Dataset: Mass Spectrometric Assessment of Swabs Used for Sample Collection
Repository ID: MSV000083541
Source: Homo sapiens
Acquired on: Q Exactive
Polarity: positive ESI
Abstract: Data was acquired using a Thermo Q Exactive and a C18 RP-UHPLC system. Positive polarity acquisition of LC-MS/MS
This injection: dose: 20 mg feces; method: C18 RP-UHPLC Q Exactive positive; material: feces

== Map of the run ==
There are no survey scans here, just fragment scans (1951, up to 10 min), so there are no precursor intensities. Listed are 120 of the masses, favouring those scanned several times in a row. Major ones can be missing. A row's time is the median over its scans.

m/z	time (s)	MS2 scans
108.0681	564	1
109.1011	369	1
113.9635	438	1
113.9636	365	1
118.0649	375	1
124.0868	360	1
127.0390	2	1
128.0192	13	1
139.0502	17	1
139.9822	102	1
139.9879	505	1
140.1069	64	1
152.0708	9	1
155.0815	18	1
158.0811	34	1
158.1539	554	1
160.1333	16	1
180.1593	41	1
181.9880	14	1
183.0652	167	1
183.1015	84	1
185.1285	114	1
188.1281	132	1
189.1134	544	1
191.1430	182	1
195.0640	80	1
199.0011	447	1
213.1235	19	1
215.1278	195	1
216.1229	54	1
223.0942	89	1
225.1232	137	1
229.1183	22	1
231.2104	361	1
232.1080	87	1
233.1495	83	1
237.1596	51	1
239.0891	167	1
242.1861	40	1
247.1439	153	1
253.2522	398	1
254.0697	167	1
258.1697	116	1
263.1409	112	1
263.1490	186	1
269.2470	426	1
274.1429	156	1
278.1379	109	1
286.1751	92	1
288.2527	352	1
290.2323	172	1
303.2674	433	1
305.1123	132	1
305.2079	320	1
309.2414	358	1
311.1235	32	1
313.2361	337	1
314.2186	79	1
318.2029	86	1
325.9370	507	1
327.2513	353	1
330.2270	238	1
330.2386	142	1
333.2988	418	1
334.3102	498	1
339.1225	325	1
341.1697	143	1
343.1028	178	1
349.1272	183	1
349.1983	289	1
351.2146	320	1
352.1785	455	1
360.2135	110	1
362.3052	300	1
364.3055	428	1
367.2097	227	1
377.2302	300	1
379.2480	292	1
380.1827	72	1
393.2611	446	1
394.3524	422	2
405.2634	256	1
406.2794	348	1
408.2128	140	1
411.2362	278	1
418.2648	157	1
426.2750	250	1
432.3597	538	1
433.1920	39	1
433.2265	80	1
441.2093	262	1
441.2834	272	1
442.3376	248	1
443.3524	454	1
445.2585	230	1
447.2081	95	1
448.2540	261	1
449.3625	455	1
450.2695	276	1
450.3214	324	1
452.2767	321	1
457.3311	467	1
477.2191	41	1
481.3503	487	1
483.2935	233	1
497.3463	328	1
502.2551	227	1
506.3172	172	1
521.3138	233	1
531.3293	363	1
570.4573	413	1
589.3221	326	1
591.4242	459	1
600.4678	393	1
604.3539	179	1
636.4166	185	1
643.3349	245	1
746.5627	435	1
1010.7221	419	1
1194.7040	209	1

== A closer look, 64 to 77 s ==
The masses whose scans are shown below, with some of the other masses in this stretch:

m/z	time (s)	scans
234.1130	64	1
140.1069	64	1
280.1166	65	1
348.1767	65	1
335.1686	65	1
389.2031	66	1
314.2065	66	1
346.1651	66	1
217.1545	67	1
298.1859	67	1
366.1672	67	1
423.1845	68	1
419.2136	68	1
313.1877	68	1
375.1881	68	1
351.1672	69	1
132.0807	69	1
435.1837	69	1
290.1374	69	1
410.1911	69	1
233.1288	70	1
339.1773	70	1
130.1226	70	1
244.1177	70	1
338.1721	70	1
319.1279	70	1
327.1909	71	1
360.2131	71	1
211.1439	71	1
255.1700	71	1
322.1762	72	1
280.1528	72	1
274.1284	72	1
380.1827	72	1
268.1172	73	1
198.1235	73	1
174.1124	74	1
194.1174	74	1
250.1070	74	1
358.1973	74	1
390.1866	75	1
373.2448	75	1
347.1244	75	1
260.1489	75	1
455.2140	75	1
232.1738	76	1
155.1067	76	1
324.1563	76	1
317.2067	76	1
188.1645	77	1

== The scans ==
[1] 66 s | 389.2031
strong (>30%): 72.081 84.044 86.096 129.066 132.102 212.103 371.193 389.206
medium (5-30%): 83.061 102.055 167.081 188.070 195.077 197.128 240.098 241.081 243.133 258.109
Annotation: C16H29N4O7+; most likely C16H28N4O7 as [M+H]+. No structure assigned.
Chance of each structure for C16H28N4O7 [M+H]+:
Gln-Glu-Ile, CCC(C)C(NC(=O)C(CCC(=O)O)NC(=O)C(N)CCC(N)=O)C(=O)O (0.06)
Glu-Gln-Ile, CCC(C)C(NC(=O)C(CCC(N)=O)NC(=O)C(N)CCC(=O)O)C(=O)O (0.04)
none of these (0.90)
Fragment ions:
389.206 C16H29N4O7+ (precursor)
371.193 C16H27N4O6+ loss of H2O
258.109 C10H16N3O5+ loss of C6H13NO2
243.133 C11H19N2O4+ loss of C5H10N2O3
241.081 C10H13N2O5+ loss of C6H16N2O2
240.098 C10H14N3O4+ loss of C6H15NO3
212.103 C9H14N3O3+ loss of C7H15NO4
197.128 C10H17N2O2+ loss of C6H12N2O5
195.077 C9H11N2O3+ loss of C7H18N2O4
188.070 C11H10NO2+
167.081 C8H11N2O2+
132.102 C6H14NO2+
129.066 C5H9N2O2+
102.055 C4H8NO2+
86.096 C5H12N+
84.044 C4H6NO+
83.061 C4H7N2+
72.081 C4H10N+

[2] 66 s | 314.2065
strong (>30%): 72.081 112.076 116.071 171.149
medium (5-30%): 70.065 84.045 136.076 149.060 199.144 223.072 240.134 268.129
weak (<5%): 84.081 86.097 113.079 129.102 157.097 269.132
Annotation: Tentatively Val-Val-Pro, CC(C)C(N)C(=O)NC(C(=O)N1CCCC1C(=O)O)C(C)C or a related isomer (C15H27N3O4, [M+H]+).
Fragment ions:
240.134 C11H18N3O3+ loss of C4H10O
199.144 C10H19N2O2+ loss of C5H9NO2
171.149 C9H19N2O+ loss of C6H9NO3
157.097 C7H13N2O2+ loss of C8H15NO2
149.060 C9H9O2+
136.076 C8H10NO+ loss of C7H18N2O3
116.071 C5H10NO2+ loss of C10H18N2O2
112.076 C6H10NO+
86.097 C5H12N+
84.081 C5H10N+
84.045 C4H6NO+
72.081 C4H10N+
70.065 C4H8N+

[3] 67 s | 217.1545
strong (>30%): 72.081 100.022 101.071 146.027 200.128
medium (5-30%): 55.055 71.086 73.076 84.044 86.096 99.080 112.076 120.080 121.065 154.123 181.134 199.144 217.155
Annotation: C10H21N2O3+; most likely C10H20N2O3 as [M+H]+. No structure assigned.
Chance of each structure for C10H20N2O3 [M+H]+:
CCCCCC(=O)NC(CCN)C(=O)O (in silico) (0.19)
none of these (0.81)
Fragment ions:
217.155 C10H21N2O3+ (precursor)
200.128 C10H18NO3+ loss of NH3
199.144 C10H19N2O2+ loss of H2O
181.134 C10H17N2O+ loss of 2 H2O
154.123 C9H16NO+ loss of CH5NO2
121.065 C8H9O+
120.080 C8H10N+
112.076 C6H10NO+ loss of C4H11NO2
101.071 C4H9N2O+ loss of C6H12O2
99.080 C6H11O+ loss of C4H10N2O2
86.096 C5H12N+ loss of C5H9NO3
84.044 C4H6NO+ loss of C6H15NO2
73.076 C3H9N2+ loss of C7H12O3
72.081 C4H10N+ loss of C6H11NO3
71.086 C5H11+ loss of C5H10N2O3
55.055 C4H7+ loss of C6H14N2O3

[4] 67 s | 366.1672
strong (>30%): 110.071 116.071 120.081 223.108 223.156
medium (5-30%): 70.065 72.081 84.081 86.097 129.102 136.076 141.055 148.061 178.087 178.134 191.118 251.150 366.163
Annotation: Tentatively Ala-Phe-Glu, CC(N)C(=O)NC(Cc1ccccc1)C(=O)NC(CCC(=O)O)C(=O)O or a related isomer (C17H23N3O6, [M+H]+).
Chance of each structure for C17H23N3O6 [M+H]+:
Ala-Phe-Glu, CC(N)C(=O)NC(Cc1ccccc1)C(=O)NC(CCC(=O)O)C(=O)O (0.09)
Phe-Ala-Glu, CC(NC(=O)C(N)Cc1ccccc1)C(=O)NC(CCC(=O)O)C(=O)O (0.08)
none of these (0.83)
Fragment ions:
366.163 C17H24N3O6+ (precursor)
223.156 C13H21NO2+•
223.108 C11H15N2O3+ loss of C6H9NO3
191.118 C11H15N2O+ loss of C6H9NO5
178.134 C10H16N3+ loss of C7H8O6
178.087 C10H12NO2+ loss of C7H12N2O4
148.061 C5H10NO4+
141.055 C7H9O3+
136.076 C8H10NO+
129.102 C6H13N2O+
120.081 C8H10N+
116.071 C5H10NO2+
110.071 C5H8N3+
86.097 C5H12N+
84.081 C5H10N+
72.081 C4H10N+
70.065 C4H8N+

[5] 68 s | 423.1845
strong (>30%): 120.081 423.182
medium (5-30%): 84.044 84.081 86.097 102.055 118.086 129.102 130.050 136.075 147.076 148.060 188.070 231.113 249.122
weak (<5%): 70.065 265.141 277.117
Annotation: Low-mass fragments fit 147.076 C5H11N2O3+, 130.050 C5H8NO3+, 120.081 C8H10N+, 118.086 C5H12NO2+, 102.055 C4H8NO2+, 86.097 C5H12N+, 84.081 C5H10N+, 84.044 C4H6NO+, 70.065 C4H8N+. Commonly read as 120.081 (phenylalanine immonium), 86.097 (leucine or isoleucine immonium), 84.081 (lysine or pipecolate immonium), though other structures fit.

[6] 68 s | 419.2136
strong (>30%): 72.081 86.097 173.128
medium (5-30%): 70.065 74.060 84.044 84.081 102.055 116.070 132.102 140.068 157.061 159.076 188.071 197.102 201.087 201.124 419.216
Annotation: C17H31N4O8+; most likely C17H30N4O8 as [M+H]+. No structure assigned.
Fragment ions:
419.216 C17H31N4O8+ (precursor)
201.124 C9H17N2O3+
201.087 C8H13N2O4+
197.102 C7H17O6+
188.071 C11H10NO2+
173.128 C8H17N2O2+
159.076 C6H11N2O3+
157.061 C6H9N2O3+
132.102 C6H14NO2+
116.070 C5H10NO2+
102.055 C4H8NO2+
86.097 C5H12N+
84.081 C5H10N+
84.044 C4H6NO+
74.060 C3H8NO+
72.081 C4H10N+
70.065 C4H8N+

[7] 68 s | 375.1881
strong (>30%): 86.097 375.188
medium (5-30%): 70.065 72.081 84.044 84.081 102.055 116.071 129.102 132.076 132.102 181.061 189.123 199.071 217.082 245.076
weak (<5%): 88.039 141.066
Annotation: C15H27N4O7+; most likely C15H26N4O7 as [M+H]+. No structure assigned. Likely class: Polypeptides.
Fragment ions:
375.188 C15H27N4O7+ (precursor)
245.076 C9H13N2O6+ loss of C6H14N2O
217.082 C8H13N2O5+ loss of C7H14N2O2
199.071 C8H11N2O4+ loss of C7H16N2O3
189.123 C8H17N2O3+ loss of C7H10N2O4
181.061 C8H9N2O3+ loss of C7H18N2O4
141.066 C6H9N2O2+
132.102 C6H14NO2+
132.076 C4H10N3O2+
129.102 C6H13N2O+
116.071 C5H10NO2+
102.055 C4H8NO2+
88.039 C3H6NO2+
86.097 C5H12N+
84.081 C5H10N+
84.044 C4H6NO+
72.081 C4H10N+
70.065 C4H8N+

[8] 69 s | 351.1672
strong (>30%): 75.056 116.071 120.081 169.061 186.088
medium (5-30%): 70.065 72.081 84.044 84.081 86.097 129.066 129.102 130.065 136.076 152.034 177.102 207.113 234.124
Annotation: Tentatively Asn-Phe-Ala, CC(NC(=O)C(Cc1ccccc1)NC(=O)C(N)CC(N)=O)C(=O)O or a related isomer (C16H22N4O5, [M+H]+).
Chance of each structure for C16H22N4O5 [M+H]+:
Asn-Phe-Ala, CC(NC(=O)C(Cc1ccccc1)NC(=O)C(N)CC(N)=O)C(=O)O (0.12)
none of these (0.88)
Fragment ions:
234.124 C12H16N3O2+ loss of C4H7NO3
207.113 C11H15N2O2+ loss of C5H8N2O3
186.088 C7H12N3O3+ loss of C9H11NO2
177.102 C10H13N2O+ loss of C6H10N2O4
169.061 C7H9N2O3+ loss of C9H14N2O2
152.034 C7H6NO3+ loss of C9H17N3O2
136.076 C8H10NO+
130.065 C9H8N+
129.102 C6H13N2O+
129.066 C5H9N2O2+
120.081 C8H10N+
116.071 C5H10NO2+
86.097 C5H12N+
84.081 C5H10N+
84.044 C4H6NO+
75.056 C2H7N2O+
72.081 C4H10N+
70.065 C4H8N+

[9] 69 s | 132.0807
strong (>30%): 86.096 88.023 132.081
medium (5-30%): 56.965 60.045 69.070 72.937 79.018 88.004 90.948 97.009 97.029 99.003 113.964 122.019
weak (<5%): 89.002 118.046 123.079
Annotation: Ion formula probably C9H10N+. Some main peaks are unassigned, so the spectrum may be mixed.

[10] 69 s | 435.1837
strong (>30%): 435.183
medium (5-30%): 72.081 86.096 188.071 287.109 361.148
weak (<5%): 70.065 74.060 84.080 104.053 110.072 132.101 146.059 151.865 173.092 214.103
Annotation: Low-mass fragments fit 173.092 C7H13N2O3+, 86.096 C5H12N+, 84.080 C5H10N+, 74.060 C3H8NO+, 72.081 C4H10N+, 70.065 C4H8N+. Commonly read as 86.096 (leucine or isoleucine immonium), 70.065 (proline immonium), though other structures fit.

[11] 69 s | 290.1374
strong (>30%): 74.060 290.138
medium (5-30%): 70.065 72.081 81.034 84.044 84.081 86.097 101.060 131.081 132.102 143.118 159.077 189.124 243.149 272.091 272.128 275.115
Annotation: Precursor loses H2O to 272.128. Low-mass fragments fit 143.118 C7H15N2O+, 131.081 C5H11N2O2+, 101.060 C5H9O2+, 86.097 C5H12N+, 84.081 C5H10N+, 84.044 C4H6NO+, 81.034 C5H5O+, 74.060 C3H8NO+, 72.081 C4H10N+, 70.065 C4H8N+. Commonly read as 86.097 (leucine or isoleucine immonium), 84.081 (lysine or pipecolate immonium), 84.044 (glutamate or glutamine fragment), though other structures fit.

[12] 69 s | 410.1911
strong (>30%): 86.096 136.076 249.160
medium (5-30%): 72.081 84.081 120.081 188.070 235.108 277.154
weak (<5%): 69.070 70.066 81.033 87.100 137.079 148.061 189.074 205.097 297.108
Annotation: C19H28N3O7+; most likely C19H27N3O7 as [M+H]+. No structure assigned. Likely class: Polypeptides.
Chance of each structure for C19H27N3O7 [M+H]+:
Leu-Tyr-Asp, CC(C)CC(N)C(=O)NC(Cc1ccc(O)cc1)C(=O)NC(CC(=O)O)C(=O)O (0.25)
Ile-Tyr-Asp, CCC(C)C(N)C(=O)NC(Cc1ccc(O)cc1)C(=O)NC(CC(=O)O)C(=O)O (0.06)
none of these (0.69)
Fragment ions:
277.154 C15H21N2O3+ loss of C4H7NO4
249.160 C14H21N2O2+ loss of C5H7NO5
235.108 C12H15N2O3+ loss of C7H13NO4
188.070 C11H10NO2+
136.076 C8H10NO+
120.081 C8H10N+
86.096 C5H12N+
84.081 C5H10N+
72.081 C4H10N+
70.066 C4H8N+
69.070 C5H9+

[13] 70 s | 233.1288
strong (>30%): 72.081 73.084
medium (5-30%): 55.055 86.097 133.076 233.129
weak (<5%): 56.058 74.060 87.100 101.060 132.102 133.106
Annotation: C13H17N2O2+; most likely C13H16N2O2 as [M+H]+. No structure assigned.
Fragment ions:
233.129 C13H17N2O2+ (precursor)
133.076 C8H9N2+ loss of C5H8O2
86.097 C5H12N+ loss of C8H5NO2
72.081 C4H10N+ loss of C9H7NO2
55.055 C4H7+ loss of C9H10N2O2

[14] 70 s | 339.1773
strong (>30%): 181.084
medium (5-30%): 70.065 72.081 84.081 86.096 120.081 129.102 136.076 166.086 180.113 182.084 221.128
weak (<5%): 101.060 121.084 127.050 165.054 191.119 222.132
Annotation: Low-mass fragments fit 120.081 C8H10N+, 86.096 C5H12N+, 84.081 C5H10N+, 72.081 C4H10N+, 70.065 C4H8N+. Commonly read as 120.081 (phenylalanine immonium), though other structures fit.

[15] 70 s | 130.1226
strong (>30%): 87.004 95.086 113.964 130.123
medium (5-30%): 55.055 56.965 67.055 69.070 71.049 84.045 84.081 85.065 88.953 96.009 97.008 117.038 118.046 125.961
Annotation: C7H16NO+; most likely C7H15NO as [M+H]+. No structure assigned.

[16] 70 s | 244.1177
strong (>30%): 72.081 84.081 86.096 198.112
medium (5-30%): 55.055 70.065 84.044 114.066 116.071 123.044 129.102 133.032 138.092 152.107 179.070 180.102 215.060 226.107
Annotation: C11H18NO5+; most likely C11H17NO5 as [M+H]+. No structure assigned.
Fragment ions:
226.107 C11H16NO4+ loss of H2O
198.112 C10H16NO3+ loss of CH2O2
180.102 C10H14NO2+ loss of CH2O2 + H2O
179.070 C10H11O3+
152.107 C9H14NO+ loss of C2H4O4
138.092 C8H12NO+ loss of C3H6O4
123.044 C7H7O2+ loss of C4H11NO3
116.071 C5H10NO2+ loss of C6H8O3
86.096 C5H12N+ loss of C6H6O5
84.081 C5H10N+ loss of C6H8O5
84.044 C4H6NO+ loss of C7H12O4
72.081 C4H10N+ loss of C7H8O5
70.065 C4H8N+ loss of C7H10O5
55.055 C4H7+ loss of C7H11NO5

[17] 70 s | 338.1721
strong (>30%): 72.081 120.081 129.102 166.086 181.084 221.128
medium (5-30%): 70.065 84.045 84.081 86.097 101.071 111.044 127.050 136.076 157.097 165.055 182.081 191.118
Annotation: C16H24N3O5+; most likely C16H23N3O5 as [M+H]+. No structure assigned.
Chance of each structure for C16H23N3O5 [M+H]+:
Gly-Val-Tyr, CC(C)C(NC(=O)CN)C(=O)NC(Cc1ccc(O)cc1)C(=O)O (0.19)
Val-Gly-Tyr, CC(C)C(N)C(=O)NCC(=O)NC(Cc1ccc(O)cc1)C(=O)O (0.04)
none of these (0.77)
Fragment ions:
221.128 C12H17N2O2+ loss of C4H7NO3
191.118 C11H15N2O+ loss of C5H9NO4
182.081 C9H12NO3+ loss of C7H12N2O2
181.084 C8H11N3O2+•
166.086 C9H12NO2+ loss of C7H12N2O3
165.055 C9H9O3+ loss of C7H15N3O2
157.097 C7H13N2O2+ loss of C9H11NO3
136.076 C8H10NO+
129.102 C6H13N2O+
127.050 C5H7N2O2+
120.081 C8H10N+
111.044 C6H7O2+
101.071 C4H9N2O+
86.097 C5H12N+
84.081 C5H10N+
84.045 C4H6NO+
72.081 C4H10N+
70.065 C4H8N+

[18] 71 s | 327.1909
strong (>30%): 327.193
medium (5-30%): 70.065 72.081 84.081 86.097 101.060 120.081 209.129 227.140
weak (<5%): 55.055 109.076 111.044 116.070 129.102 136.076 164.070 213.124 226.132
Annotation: Ranked ion formulas (unconfirmed): C16H27N2O5+ 0.53. The first would be C16H26N2O5 as [M+H]+. If C16H27N2O5+: fragments: 227.140 C11H19N2O3+, 213.124 C10H17N2O3+, 209.129 C11H17N2O2+, 164.070 C9H10NO2+, 136.076 C8H10NO+, 129.102 C6H13N2O+, 120.081 C8H10N+, 116.070 C5H10NO2+, 111.044 C6H7O2+, 109.076 C6H9N2+, 101.060 C5H9O2+, 86.097 C5H12N+, 84.081 C5H10N+, 72.081 C4H10N+, 70.065 C4H8N+, 55.055 C4H7+.

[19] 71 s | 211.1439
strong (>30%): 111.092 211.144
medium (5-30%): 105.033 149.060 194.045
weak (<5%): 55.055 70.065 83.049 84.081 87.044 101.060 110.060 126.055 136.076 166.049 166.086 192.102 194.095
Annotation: Ion formula probably C11H19N2O2+.
Fragment ions:
211.144 C11H19N2O2+ (precursor)
166.086 C9H12NO2+ loss of C2H7N
136.076 C8H10NO+ loss of C3H9NO
126.055 C6H8NO2+ loss of C5H11N
111.092 C6H11N2+ loss of C5H8O2
110.060 C6H8NO+ loss of C5H11NO
105.033 C7H5O+
101.060 C5H9O2+ loss of C6H10N2
87.044 C4H7O2+ loss of C7H12N2
84.081 C5H10N+ loss of C6H9NO2
83.049 C5H7O+ loss of C6H12N2O
70.065 C4H8N+ loss of C7H11NO2
55.055 C4H7+ loss of C7H12N2O2

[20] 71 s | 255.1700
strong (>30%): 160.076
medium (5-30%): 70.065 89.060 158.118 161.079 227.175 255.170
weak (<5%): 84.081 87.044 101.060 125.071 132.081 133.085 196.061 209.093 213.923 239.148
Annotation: Ion formula probably C13H23N2O3+.
Fragment ions:
255.170 C13H23N2O3+ (precursor)
227.175 C12H23N2O2+ loss of CO
160.076 C10H10NO+
158.118 C8H16NO2+ loss of C5H7NO
70.065 C4H8N+ loss of C9H15NO3

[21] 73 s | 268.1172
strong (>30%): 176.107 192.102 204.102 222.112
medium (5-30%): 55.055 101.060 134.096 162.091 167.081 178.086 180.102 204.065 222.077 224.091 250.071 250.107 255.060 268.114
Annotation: The ion is C13H18NO5+.
Fragment ions:
250.107 C13H16NO4+ loss of H2O
224.091 C11H14NO4+ loss of C2H4O
222.112 C12H16NO3+ loss of CH2O2
222.077 C11H12NO4+ loss of C2H6O
204.102 C12H14NO2+ loss of CH2O2 + H2O
204.065 C11H10NO3+
192.102 C11H14NO2+ loss of C2H4O3
180.102 C10H14NO2+ loss of C3H4O3
178.086 C10H12NO2+ loss of C3H6O3
176.107 C11H14NO+ loss of C2H4O4
162.091 C10H12NO+ loss of C3H6O4
134.096 C9H12N+ loss of C4H6O5
101.060 C5H9O2+ loss of C8H9NO3
55.055 C4H7+

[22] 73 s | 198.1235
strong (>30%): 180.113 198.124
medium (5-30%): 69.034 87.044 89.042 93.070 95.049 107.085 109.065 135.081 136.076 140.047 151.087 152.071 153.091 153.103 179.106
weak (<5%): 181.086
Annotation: The ion is C9H16N3O2+.
Fragment ions:
198.124 C9H16N3O2+ (precursor)
180.113 C9H14N3O+ loss of H2O
179.106 C9H13N3O+•
153.103 C8H13N2O+ loss of CH3NO
152.071 C8H10NO2+ loss of CH6N2
151.087 C8H11N2O+ loss of CH5NO
136.076 C8H10NO+ loss of CH6N2O
109.065 C7H9O+ loss of C2H7N3O
107.085 C8H11+ loss of CH5N3O2
95.049 C6H7O+ loss of C3H9N3O
93.070 C7H9+ loss of C2H7N3O2
87.044 C4H7O2+ loss of C5H9N3
69.034 C4H5O+ loss of C5H11N3O

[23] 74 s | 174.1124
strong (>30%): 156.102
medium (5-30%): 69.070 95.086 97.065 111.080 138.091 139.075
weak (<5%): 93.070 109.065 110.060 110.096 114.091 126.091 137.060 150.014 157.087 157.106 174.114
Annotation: The ion is C8H16NO3+.
Fragment ions:
174.114 C8H16NO3+ (precursor)
156.102 C8H14NO2+ loss of H2O
139.075 C8H11O2+ loss of H2O + NH3
138.091 C8H12NO+ loss of 2 H2O
114.091 C6H12NO+ loss of C2H4O2
111.080 C7H11O+ loss of CH5NO2
97.065 C6H9O+ loss of C2H7NO2
95.086 C7H11+ loss of CH5NO3
69.070 C5H9+ loss of C3H7NO3

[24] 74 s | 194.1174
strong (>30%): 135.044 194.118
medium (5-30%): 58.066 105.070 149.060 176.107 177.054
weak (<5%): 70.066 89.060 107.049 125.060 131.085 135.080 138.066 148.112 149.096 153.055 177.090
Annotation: The ion is C11H16NO2+.
Fragment ions:
194.118 C11H16NO2+ (precursor)
177.090 C11H13O2+ loss of NH3
176.107 C11H14NO+ loss of H2O
149.096 C10H13O+ loss of CH3NO
149.060 C9H9O2+ loss of C2H7N
148.112 C10H14N+ loss of CH2O2
135.080 C9H11O+ loss of C2H5NO
135.044 C8H7O2+ loss of C3H9N
131.085 C10H11+ loss of CH5NO2
125.060 C7H9O2+ loss of C4H7N
107.049 C7H7O+ loss of C4H9NO
105.070 C8H9+ loss of C3H7NO2
70.066 C4H8N+ loss of C7H8O2
58.066 C3H8N+ loss of C8H8O2

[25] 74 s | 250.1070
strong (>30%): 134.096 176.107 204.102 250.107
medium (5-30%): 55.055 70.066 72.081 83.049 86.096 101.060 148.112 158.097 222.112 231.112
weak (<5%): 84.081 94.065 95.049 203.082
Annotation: The ion is C13H16NO4+.
Fragment ions:
250.107 C13H16NO4+ (precursor)
222.112 C12H16NO3+ loss of CO
204.102 C12H14NO2+ loss of CH2O2
176.107 C11H14NO+ loss of C2H2O3
158.097 C11H12N+ loss of C2H4O4
148.112 C10H14N+ loss of C3H2O4
134.096 C9H12N+ loss of C4H4O4
101.060 C5H9O2+ loss of C8H7NO2
95.049 C6H7O+ loss of C7H9NO3
86.096 C5H12N+ loss of C8H4O4
84.081 C5H10N+ loss of C8H6O4
83.049 C5H7O+ loss of C8H9NO3
72.081 C4H10N+ loss of C9H6O4
70.066 C4H8N+ loss of C9H8O4
55.055 C4H7+ loss of C9H9NO4

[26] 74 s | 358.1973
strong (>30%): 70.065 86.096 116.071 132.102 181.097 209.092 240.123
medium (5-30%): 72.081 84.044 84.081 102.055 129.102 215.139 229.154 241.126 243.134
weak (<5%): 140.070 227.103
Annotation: C16H28N3O6+; most likely C16H27N3O6 as [M+H]+. No structure assigned. Likely class: Carboxylic acids and derivatives.
Chance of each structure for C16H27N3O6 [M+H]+:
Pro-Glu-Ile, CCC(C)C(NC(=O)C(CCC(=O)O)NC(=O)C1CCCN1)C(=O)O (0.12)
Glu-Ile-Pro, CCC(C)C(NC(=O)C(N)CCC(=O)O)C(=O)N1CCCC1C(=O)O (0.03)
none of these (0.85)
Fragment ions:
243.134 C11H19N2O4+ loss of C5H9NO2
240.123 C12H18NO4+ loss of C4H10N2O2
229.154 C11H21N2O3+ loss of C5H7NO3
227.103 C10H15N2O4+ loss of C6H13NO2
215.139 C10H19N2O3+ loss of C6H9NO3
209.092 C10H13N2O3+ loss of C6H15NO3
181.097 C9H13N2O2+ loss of C7H15NO4
140.070 C7H10NO2+
132.102 C6H14NO2+
129.102 C6H13N2O+
116.071 C5H10NO2+
102.055 C4H8NO2+
86.096 C5H12N+
84.081 C5H10N+
84.044 C4H6NO+
72.081 C4H10N+
70.065 C4H8N+

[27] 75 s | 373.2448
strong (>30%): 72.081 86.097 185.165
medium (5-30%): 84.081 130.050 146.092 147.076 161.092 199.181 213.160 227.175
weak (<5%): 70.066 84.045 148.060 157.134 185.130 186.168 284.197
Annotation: C17H33N4O5+; most likely C17H32N4O5 as [M+H]+. No structure assigned. Likely class: Polypeptides.
Chance of each structure for C17H32N4O5 [M+H]+:
CCC(C)C(NC(=O)C(N)C(C)C)C(=O)NC(C)C(=O)NC(C)C(=O)O (in silico) (0.15)
none of these (0.85)
Fragment ions:
227.175 C12H23N2O2+ loss of C5H10N2O3
213.160 C11H21N2O2+ loss of C6H12N2O3
199.181 C11H23N2O+ loss of C6H10N2O4
185.165 C10H21N2O+ loss of C7H12N2O4
161.092 C6H13N2O3+
148.060 C5H10NO4+
147.076 C5H11N2O3+
146.092 C5H12N3O2+
130.050 C5H8NO3+
86.097 C5H12N+
84.081 C5H10N+
72.081 C4H10N+

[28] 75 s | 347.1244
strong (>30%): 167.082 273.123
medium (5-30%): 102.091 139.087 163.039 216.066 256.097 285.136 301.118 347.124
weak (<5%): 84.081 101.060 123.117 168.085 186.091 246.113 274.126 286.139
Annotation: C17H19N2O6+; most likely C17H18N2O6 as [M+H]+. No structure assigned.
Fragment ions:
347.124 C17H19N2O6+ (precursor)
301.118 C16H17N2O4+ loss of CH2O2
273.123 C15H17N2O3+ loss of C2H2O3
256.097 C15H14NO3+ loss of C2H5NO3
216.066 C12H10NO3+ loss of C5H9NO3
167.082 C8H11N2O2+ loss of C9H8O4
163.039 C9H7O3+ loss of C8H12N2O3
139.087 C7H11N2O+
102.091 C5H12NO+
101.060 C5H9O2+
84.081 C5H10N+

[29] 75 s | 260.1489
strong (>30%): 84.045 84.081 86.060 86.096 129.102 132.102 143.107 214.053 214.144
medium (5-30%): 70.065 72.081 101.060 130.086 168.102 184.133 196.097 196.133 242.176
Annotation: C12H22NO5+; most likely C12H21NO5 as [M+H]+. No structure assigned. Likely class: Carboxylic acids and derivatives.
Fragment ions:
214.144 C11H20NO3+ loss of CH2O2
196.133 C11H18NO2+ loss of CH2O2 + H2O
196.097 C10H14NO3+
184.133 C10H18NO2+ loss of C2H4O3
168.102 C9H14NO2+ loss of C3H8O3
143.107 C8H15O2+ loss of C4H7NO3
132.102 C6H14NO2+ loss of C6H8O3
130.086 C6H12NO2+ loss of C6H10O3
101.060 C5H9O2+ loss of C7H13NO3
86.096 C5H12N+ loss of C7H10O5
86.060 C4H8NO+ loss of C8H14O4
84.081 C5H10N+ loss of C7H12O5
84.045 C4H6NO+ loss of C8H16O4
72.081 C4H10N+ loss of C8H12O5
70.065 C4H8N+ loss of C8H14O5

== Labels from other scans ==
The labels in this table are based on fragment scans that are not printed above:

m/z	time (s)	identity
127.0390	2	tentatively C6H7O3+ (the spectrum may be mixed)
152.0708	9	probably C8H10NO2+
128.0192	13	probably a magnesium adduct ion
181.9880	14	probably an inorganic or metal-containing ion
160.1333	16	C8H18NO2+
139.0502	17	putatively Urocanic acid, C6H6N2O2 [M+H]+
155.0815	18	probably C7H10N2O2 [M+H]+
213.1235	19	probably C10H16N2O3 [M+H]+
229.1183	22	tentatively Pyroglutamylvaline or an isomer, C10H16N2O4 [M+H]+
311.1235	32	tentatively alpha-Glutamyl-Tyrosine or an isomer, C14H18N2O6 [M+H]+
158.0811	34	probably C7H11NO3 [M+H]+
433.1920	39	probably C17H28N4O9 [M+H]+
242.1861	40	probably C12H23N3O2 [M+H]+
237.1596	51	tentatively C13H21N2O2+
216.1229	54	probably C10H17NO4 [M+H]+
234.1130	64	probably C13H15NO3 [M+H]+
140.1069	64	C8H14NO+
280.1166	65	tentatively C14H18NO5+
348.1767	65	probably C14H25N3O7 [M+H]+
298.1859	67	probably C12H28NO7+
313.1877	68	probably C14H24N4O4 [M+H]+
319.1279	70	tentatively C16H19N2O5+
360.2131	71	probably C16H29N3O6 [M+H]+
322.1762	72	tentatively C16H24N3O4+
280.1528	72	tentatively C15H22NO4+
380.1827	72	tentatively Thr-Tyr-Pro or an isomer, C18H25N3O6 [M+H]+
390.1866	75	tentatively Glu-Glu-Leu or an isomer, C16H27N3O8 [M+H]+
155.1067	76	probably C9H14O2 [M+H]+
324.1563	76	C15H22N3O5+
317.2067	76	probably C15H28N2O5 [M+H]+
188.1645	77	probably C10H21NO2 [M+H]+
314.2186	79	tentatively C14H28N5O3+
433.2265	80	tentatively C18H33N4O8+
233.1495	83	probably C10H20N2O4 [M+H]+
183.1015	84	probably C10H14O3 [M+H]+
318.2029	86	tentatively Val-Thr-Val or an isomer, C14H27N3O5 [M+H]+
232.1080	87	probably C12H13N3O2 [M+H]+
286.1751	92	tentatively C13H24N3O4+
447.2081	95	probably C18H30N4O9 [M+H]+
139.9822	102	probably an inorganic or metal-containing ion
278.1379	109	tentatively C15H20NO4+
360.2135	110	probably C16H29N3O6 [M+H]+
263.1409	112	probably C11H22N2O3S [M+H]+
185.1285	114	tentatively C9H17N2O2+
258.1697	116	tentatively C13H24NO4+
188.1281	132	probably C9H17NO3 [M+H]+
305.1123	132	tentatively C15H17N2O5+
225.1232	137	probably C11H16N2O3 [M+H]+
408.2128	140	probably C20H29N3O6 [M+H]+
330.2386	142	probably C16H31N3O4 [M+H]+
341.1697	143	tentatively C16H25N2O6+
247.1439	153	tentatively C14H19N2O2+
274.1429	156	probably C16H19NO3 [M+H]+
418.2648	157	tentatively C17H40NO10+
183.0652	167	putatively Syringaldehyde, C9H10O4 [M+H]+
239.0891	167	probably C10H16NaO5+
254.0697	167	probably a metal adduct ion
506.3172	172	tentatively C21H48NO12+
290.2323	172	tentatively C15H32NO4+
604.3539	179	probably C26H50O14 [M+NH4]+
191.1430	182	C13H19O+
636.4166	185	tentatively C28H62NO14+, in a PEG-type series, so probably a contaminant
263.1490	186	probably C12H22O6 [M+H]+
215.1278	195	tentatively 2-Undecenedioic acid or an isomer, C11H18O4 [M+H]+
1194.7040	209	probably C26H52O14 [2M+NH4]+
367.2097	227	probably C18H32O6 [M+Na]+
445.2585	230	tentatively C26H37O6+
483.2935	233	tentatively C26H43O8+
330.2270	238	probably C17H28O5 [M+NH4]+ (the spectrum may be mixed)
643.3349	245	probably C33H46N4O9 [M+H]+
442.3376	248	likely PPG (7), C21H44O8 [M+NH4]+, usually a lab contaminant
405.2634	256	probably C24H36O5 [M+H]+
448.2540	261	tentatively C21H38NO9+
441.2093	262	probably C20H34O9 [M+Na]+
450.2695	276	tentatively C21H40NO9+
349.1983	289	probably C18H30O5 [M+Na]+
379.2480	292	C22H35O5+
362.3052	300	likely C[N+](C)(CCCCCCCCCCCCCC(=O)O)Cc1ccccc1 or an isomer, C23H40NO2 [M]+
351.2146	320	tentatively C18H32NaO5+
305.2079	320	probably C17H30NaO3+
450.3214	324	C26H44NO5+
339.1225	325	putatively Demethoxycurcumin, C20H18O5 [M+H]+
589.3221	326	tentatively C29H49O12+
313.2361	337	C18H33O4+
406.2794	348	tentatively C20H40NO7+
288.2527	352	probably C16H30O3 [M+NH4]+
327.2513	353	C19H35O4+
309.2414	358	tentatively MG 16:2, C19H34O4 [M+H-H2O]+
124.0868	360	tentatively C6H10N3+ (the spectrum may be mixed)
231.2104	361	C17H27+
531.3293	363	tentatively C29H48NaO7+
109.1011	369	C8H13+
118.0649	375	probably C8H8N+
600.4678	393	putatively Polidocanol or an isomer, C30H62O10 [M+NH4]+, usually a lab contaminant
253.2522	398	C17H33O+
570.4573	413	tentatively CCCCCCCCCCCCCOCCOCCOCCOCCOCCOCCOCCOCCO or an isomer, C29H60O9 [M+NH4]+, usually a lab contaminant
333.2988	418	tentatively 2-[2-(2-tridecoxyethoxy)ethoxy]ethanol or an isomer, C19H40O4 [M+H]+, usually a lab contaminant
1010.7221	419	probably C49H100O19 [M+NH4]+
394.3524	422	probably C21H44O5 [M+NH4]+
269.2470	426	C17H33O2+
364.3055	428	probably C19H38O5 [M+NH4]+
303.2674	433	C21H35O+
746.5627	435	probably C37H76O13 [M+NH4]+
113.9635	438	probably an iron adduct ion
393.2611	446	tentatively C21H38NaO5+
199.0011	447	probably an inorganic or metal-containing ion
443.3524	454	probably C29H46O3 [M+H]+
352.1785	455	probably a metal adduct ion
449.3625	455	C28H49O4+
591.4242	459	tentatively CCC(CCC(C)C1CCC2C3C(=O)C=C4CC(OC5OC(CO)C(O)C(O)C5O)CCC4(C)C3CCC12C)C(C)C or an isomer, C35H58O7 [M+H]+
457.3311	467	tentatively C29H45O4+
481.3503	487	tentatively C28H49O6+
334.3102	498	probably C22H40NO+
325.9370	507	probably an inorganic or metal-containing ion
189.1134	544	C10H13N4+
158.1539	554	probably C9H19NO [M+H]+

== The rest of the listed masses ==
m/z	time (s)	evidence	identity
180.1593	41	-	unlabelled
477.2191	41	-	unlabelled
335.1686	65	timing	probably [M+Na]+ of the molecule that gives 313.1877 (C14H24N4O4)
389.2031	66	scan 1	probably C16H28N4O7 [M+H]+
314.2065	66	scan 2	tentatively Val-Val-Pro or an isomer, C15H27N3O4 [M+H]+
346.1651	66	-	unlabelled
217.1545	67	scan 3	probably C10H20N2O3 [M+H]+
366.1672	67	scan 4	tentatively Ala-Phe-Glu or an isomer, C17H23N3O6 [M+H]+
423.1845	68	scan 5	unlabelled
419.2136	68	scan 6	probably C17H30N4O8 [M+H]+
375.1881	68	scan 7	probably C15H26N4O7 [M+H]+
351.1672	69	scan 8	tentatively Asn-Phe-Ala or an isomer, C16H22N4O5 [M+H]+
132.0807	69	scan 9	tentatively C9H10N+ (the spectrum may be mixed)
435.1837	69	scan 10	unlabelled
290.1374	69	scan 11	unlabelled
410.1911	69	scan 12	probably C19H27N3O7 [M+H]+
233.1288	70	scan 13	probably C13H16N2O2 [M+H]+
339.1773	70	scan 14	unlabelled
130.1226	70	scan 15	probably C7H15NO [M+H]+
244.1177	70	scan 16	probably C11H17NO5 [M+H]+
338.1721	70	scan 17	probably C16H23N3O5 [M+H]+
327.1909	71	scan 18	unlabelled
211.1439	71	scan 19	tentatively C11H19N2O2+
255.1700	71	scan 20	tentatively C13H23N2O3+
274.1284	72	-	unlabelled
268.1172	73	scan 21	C13H18NO5+
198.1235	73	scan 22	C9H16N3O2+
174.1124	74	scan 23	C8H16NO3+
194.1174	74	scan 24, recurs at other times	C11H16NO2+ (perhaps background, or a peak's tail)
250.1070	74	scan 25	C13H16NO4+
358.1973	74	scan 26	probably C16H27N3O6 [M+H]+
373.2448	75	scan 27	probably C17H32N4O5 [M+H]+
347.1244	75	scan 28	probably C17H18N2O6 [M+H]+
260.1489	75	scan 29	probably C12H21NO5 [M+H]+
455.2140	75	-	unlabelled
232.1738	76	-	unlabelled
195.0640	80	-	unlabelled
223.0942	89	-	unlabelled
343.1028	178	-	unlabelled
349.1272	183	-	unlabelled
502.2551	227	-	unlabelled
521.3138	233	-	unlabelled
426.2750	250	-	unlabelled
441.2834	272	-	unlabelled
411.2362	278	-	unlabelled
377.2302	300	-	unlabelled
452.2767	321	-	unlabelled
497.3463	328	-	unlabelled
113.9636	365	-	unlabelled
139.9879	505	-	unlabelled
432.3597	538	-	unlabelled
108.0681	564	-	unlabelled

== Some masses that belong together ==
- At 68 s, 2 masses probably come from one molecule, C14H24N4O4: 313.1877 [M+H]+ and 335.1686 [M+Na]+.